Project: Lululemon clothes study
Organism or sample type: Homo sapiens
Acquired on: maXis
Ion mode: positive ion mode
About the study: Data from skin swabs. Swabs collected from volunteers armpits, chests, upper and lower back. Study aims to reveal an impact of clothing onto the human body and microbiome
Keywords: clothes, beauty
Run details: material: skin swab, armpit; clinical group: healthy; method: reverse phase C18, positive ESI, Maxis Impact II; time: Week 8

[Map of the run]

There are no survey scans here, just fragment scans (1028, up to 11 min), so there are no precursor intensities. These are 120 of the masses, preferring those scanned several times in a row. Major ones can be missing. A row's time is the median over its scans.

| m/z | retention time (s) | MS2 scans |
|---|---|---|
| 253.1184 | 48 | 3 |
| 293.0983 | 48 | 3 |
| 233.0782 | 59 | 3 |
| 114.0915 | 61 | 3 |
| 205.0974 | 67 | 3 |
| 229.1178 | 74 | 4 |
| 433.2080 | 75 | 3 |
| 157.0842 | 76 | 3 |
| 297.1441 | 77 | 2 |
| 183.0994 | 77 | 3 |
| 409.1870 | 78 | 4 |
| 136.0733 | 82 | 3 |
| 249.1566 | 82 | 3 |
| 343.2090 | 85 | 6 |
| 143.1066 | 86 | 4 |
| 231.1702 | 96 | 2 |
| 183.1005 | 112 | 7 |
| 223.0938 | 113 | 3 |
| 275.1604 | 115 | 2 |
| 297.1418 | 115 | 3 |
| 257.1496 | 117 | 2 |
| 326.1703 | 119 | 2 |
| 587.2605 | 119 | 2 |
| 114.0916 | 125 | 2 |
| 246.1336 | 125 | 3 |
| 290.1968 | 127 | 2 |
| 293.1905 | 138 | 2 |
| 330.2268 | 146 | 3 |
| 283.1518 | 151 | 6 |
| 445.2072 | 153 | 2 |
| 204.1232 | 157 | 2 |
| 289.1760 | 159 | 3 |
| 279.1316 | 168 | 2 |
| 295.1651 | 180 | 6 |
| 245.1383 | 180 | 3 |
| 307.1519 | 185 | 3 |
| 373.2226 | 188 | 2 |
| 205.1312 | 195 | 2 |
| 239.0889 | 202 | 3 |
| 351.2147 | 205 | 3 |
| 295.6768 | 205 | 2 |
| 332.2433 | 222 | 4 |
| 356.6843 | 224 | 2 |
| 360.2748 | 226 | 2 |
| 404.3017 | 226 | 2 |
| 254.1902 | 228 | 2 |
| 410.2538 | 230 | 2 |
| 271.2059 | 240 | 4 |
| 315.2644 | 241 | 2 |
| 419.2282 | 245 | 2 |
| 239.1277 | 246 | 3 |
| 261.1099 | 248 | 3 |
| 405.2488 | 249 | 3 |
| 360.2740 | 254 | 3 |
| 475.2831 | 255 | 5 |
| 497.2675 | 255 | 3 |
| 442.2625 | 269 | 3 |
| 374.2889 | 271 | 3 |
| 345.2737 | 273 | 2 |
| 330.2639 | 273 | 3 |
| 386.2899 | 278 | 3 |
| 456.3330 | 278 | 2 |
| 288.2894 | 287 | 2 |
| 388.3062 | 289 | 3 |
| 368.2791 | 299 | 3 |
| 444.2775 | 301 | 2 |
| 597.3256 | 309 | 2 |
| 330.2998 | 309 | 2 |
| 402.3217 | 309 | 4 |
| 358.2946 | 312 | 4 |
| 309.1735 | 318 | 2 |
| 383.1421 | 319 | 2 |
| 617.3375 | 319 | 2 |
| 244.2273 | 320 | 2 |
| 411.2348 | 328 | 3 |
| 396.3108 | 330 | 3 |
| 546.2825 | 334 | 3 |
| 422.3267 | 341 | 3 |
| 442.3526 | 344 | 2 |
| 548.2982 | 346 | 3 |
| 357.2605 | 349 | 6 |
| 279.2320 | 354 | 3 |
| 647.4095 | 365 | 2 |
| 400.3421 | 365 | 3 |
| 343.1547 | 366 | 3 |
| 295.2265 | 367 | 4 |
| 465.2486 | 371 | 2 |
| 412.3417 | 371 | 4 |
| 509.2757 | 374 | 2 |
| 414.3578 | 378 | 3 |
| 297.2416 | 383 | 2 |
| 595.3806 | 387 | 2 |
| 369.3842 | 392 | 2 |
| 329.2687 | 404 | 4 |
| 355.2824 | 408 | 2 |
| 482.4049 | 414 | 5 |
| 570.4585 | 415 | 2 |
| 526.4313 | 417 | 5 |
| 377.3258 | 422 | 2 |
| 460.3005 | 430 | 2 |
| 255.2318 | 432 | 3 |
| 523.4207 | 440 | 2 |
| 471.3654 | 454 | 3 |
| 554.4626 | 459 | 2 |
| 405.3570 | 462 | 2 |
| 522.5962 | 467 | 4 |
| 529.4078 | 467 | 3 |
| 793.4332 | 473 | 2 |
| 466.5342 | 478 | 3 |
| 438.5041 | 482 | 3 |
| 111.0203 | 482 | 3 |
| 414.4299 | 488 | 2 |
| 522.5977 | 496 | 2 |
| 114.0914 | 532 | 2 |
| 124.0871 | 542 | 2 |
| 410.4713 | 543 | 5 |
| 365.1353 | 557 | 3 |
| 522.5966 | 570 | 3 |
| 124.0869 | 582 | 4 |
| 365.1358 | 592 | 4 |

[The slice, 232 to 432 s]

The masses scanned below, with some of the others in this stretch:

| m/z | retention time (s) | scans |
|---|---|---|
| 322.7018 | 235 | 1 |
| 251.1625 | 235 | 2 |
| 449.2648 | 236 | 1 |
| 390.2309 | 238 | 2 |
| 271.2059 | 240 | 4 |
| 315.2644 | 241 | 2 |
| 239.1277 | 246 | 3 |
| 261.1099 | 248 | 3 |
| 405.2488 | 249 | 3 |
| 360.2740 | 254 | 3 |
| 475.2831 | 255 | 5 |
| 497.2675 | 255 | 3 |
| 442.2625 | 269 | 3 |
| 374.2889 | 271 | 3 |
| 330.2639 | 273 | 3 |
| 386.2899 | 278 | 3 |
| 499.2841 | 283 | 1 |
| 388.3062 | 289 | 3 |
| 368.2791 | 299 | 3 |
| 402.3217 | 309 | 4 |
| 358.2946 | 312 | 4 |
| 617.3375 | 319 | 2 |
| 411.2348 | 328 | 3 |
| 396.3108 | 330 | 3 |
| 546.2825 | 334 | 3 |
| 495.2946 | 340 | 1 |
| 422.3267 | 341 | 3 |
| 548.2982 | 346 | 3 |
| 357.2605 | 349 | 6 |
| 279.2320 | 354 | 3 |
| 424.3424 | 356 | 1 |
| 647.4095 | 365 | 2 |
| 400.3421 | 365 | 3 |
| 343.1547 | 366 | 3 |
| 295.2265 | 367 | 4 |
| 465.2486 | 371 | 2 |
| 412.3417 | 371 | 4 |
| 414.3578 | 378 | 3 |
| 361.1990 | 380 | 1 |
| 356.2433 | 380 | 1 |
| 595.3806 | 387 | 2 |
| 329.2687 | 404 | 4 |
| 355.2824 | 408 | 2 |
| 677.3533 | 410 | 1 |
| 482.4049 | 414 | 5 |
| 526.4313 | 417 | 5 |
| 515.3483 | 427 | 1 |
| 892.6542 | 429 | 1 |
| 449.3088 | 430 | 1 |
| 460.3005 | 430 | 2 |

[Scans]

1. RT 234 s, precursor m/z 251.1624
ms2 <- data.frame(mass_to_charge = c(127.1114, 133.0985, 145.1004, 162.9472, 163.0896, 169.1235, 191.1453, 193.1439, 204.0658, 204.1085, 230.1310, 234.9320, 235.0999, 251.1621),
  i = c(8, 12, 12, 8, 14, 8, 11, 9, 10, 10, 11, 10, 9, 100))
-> Composition C15H23O3+; not identified further. This scan alone may not settle the call.

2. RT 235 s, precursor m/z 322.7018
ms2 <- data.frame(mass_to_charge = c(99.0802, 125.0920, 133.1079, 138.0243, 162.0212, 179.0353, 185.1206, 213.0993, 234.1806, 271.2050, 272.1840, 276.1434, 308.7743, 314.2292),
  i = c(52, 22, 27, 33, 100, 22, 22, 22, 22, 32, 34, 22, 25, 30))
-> No confident match or formula.

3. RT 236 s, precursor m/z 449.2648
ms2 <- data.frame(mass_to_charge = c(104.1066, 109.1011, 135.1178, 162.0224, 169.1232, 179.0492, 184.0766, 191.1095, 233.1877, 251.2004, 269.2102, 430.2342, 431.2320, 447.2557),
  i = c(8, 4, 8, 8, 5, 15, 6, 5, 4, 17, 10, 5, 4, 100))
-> Fragments with one fitting formula: 135.1178 C10H15+, 104.1066 C5H14NO+.

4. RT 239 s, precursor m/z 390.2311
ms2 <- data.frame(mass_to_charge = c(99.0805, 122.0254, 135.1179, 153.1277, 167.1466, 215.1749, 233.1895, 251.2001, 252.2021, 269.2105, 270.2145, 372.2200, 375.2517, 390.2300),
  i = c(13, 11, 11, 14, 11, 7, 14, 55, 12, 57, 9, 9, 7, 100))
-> Tentative composition C19H36NO5S+.
Peaks:
  m/z 390.2300 C19H36NO5S+ precursor
  m/z 372.2200 C19H34NO4S+ (H2O lost)
  m/z 269.2105 C16H29O3+ (C3H7NO2S lost)
  m/z 251.2001 C16H27O2+ (C3H9NO3S lost)
  m/z 233.1895 C16H25O+
  m/z 153.1277 C10H17O+
  m/z 135.1179 C10H15+
  m/z 99.0805 C6H11O+

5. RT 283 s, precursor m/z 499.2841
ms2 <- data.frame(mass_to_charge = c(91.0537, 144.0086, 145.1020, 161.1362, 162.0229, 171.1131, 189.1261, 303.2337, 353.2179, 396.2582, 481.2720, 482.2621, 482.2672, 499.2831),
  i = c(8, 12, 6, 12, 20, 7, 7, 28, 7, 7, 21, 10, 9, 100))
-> Ranked ion formulas (unconfirmed): C25H43N2O6S+ 0.14. Neutral losses: NH3 to 482.2621, H2O to 481.2720.

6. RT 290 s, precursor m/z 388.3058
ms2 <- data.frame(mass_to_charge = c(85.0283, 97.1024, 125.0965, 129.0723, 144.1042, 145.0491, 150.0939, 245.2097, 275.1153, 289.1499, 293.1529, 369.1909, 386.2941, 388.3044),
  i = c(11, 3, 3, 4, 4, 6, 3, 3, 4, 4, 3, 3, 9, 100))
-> Fragments with one fitting formula: 97.1024 C7H13+.

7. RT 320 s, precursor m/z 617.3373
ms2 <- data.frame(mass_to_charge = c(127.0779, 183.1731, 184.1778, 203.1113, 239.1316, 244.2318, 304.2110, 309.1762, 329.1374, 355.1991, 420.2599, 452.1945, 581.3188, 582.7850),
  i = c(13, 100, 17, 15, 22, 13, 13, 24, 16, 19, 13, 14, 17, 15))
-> Neutral losses: 2 H2O to 581.3188.

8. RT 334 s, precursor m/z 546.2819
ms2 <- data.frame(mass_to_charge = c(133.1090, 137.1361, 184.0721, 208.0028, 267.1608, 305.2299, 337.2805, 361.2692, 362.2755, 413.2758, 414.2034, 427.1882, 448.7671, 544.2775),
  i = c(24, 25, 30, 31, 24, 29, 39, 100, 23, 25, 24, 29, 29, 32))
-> Tentative composition C24H46NNaO9P+. Another ion of the same compound would help confirm this.

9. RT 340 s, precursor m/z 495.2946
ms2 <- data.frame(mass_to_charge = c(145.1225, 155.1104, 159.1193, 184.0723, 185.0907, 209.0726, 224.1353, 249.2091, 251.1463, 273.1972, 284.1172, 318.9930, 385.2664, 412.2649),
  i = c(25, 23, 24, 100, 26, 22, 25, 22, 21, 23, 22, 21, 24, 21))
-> No confident match or formula.

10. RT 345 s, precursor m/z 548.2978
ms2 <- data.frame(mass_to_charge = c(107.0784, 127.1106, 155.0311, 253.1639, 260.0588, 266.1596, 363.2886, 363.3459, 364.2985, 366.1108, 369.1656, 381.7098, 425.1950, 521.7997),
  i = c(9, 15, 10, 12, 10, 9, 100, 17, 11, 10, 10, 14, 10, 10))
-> A weak lead: LPS 20:3, C26H46NO9P, [M+H]+.
Peaks:
  m/z 425.1950 C18H34O9P+ (C8H13N lost)
  m/z 369.1656 C15H30O8P+ (C11H17NO lost)
  m/z 364.2985 C19H43NO3P+ (C7H4O6 lost)
  m/z 363.2886 C23H39O3+ (C3H8NO6P lost)
  m/z 266.1596 C11H24NO6+
  m/z 253.1639 C11H25O6+
  m/z 127.1106 C8H15O+

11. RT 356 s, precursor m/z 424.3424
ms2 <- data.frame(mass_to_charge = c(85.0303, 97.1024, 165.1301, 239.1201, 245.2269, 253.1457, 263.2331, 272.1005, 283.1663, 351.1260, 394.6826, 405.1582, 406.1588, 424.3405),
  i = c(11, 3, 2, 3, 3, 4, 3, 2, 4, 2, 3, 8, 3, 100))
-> Fragments with one fitting formula: 97.1024 C7H13+, 85.0303 C4H5O2+.

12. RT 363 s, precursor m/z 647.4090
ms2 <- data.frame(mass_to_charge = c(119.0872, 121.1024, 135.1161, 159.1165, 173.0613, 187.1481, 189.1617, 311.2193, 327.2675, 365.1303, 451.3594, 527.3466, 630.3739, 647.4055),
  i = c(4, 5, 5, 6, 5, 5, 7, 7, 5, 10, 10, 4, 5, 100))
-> Fragments with one fitting formula: 121.1024 C9H13+.

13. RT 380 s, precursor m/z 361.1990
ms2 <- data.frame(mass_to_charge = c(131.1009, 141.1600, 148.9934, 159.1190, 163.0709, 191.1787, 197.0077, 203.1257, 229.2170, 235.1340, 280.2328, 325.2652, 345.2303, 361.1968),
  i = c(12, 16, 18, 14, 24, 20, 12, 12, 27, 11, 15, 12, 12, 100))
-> Tentative composition C19H30NaO5+. Another ion of the same compound would help confirm this.

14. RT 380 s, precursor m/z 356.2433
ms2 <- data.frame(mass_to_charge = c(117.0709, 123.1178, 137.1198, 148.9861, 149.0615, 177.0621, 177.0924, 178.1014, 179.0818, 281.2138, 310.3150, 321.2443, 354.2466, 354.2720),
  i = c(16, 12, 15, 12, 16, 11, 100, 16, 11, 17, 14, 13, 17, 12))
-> [M+NH4]+ of C19H30O5; best candidate, uncertain: Piperonyl butoxide, CCCCOCCOCCOCc1cc2c(cc1CCC)OCO2. Class: Benzodioxoles.
Peaks:
  m/z 281.2138 C17H29O3+ (C2H5NO2 lost)
  m/z 177.0924 C11H13O2+
  m/z 149.0615 C9H9O2+
  m/z 123.1178 C9H15+
  m/z 117.0709 C9H9+
Candidates for C19H30O5 [M+NH4]+, with the chance of each:
  Piperonyl butoxide, CCCCOCCOCCOCc1cc2c(cc1CCC)OCO2, p=0.61
  something else, p=0.39

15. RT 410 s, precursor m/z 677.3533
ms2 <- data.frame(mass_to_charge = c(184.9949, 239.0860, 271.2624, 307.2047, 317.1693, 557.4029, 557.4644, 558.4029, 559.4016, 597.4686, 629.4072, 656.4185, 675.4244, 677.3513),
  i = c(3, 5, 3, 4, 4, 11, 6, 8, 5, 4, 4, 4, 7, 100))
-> No annotation.

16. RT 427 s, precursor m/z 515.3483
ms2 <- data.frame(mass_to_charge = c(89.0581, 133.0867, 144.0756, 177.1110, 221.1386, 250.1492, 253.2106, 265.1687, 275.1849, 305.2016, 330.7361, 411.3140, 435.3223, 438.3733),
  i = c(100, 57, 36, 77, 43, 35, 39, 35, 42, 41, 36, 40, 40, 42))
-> Fragments with one fitting formula: 89.0581 C4H9O2+.

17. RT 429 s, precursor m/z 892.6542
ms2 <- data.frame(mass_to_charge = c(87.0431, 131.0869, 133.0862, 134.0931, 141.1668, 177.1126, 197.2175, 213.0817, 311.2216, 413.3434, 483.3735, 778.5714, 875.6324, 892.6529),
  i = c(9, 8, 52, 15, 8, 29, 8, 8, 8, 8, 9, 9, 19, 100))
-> Tentative composition C44H94NO16+. This spectrum alone may not be enough to confirm it.
Peaks:
  m/z 892.6529 C44H94NO16+ precursor
  m/z 875.6324 C44H91O16+ (NH3 lost)
  m/z 778.5714 C41H80NO12+
  m/z 483.3735 C28H51O6+
  m/z 413.3434 C28H45O2+
  m/z 311.2216 C18H31O4+
  m/z 177.1126 C8H17O4+
  m/z 133.0862 C6H13O3+
  m/z 131.0869 C10H11+
  m/z 87.0431 C4H7O2+

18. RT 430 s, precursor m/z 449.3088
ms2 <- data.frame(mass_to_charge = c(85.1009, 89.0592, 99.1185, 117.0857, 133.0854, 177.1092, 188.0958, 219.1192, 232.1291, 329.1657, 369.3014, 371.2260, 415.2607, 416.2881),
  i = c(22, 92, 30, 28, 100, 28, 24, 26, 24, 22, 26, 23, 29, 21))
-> Fragments with one fitting formula: 99.1185 C7H15+, 89.0592 C4H9O2+, 85.1009 C6H13+.

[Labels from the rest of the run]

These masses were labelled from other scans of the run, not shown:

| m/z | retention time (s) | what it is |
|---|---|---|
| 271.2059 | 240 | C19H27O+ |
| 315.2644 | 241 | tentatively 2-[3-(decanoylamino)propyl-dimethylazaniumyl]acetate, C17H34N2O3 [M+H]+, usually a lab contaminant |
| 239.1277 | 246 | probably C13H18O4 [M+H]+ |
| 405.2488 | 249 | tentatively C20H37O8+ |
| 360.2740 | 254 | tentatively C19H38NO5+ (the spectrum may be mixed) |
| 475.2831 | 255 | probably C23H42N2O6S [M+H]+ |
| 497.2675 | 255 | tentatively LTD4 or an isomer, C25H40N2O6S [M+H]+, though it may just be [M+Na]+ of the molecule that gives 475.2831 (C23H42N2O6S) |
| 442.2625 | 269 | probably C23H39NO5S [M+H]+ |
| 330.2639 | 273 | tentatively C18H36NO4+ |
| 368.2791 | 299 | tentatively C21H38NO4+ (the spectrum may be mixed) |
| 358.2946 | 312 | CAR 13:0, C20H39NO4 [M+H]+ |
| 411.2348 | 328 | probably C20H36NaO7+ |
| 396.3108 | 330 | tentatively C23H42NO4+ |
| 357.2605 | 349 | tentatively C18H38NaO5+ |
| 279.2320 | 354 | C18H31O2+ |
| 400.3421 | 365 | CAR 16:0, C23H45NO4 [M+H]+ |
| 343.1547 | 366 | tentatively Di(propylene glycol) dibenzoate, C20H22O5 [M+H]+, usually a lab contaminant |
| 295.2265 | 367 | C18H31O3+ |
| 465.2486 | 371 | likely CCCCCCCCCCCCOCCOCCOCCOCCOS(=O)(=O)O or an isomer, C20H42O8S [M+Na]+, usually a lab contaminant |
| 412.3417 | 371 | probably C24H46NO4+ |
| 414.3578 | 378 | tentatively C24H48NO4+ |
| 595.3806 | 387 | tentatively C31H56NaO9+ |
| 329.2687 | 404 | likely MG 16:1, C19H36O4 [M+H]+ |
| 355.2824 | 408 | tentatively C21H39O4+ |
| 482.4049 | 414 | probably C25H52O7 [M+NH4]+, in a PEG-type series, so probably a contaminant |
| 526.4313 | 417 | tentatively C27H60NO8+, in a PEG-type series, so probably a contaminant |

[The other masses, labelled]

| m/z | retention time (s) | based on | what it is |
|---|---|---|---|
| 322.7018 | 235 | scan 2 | unknown |
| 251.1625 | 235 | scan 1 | probably C15H23O3+ |
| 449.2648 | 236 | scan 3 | unknown |
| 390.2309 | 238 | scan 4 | tentatively C19H36NO5S+ |
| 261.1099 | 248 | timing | probably [M+Na]+ of the molecule that gives 239.1277 (C13H18O4) |
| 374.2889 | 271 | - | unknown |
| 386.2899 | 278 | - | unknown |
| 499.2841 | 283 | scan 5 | unknown |
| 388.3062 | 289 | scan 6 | unknown |
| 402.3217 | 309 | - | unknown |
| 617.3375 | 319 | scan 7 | unknown |
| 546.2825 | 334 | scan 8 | tentatively C24H46NNaO9P+ |
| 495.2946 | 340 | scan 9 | unknown |
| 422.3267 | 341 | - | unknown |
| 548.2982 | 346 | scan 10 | tentatively LPS 20:3, C26H46NO9P [M+H]+ |
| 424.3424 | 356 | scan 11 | unknown |
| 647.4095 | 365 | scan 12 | unknown |
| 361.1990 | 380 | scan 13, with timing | probably [M+Na]+ of the molecule that gives 356.2433 (tentatively Piperonyl butoxide) |
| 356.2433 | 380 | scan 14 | tentatively Piperonyl butoxide, C19H30O5 [M+NH4]+ |
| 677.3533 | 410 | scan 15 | unknown |
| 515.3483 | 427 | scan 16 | unknown |
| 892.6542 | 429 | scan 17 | tentatively C44H94NO16+ |
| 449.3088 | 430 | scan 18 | unknown |
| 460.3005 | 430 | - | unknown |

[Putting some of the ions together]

- At 246 s, 2 masses probably come from one molecule, C13H18O4: 239.1277 [M+H]+ and 261.1099 [M+Na]+.
- At 380 s, 2 masses probably come from one molecule, tentatively Piperonyl butoxide (C19H30O5): 356.2433 [M+NH4]+ and 361.1990 [M+Na]+.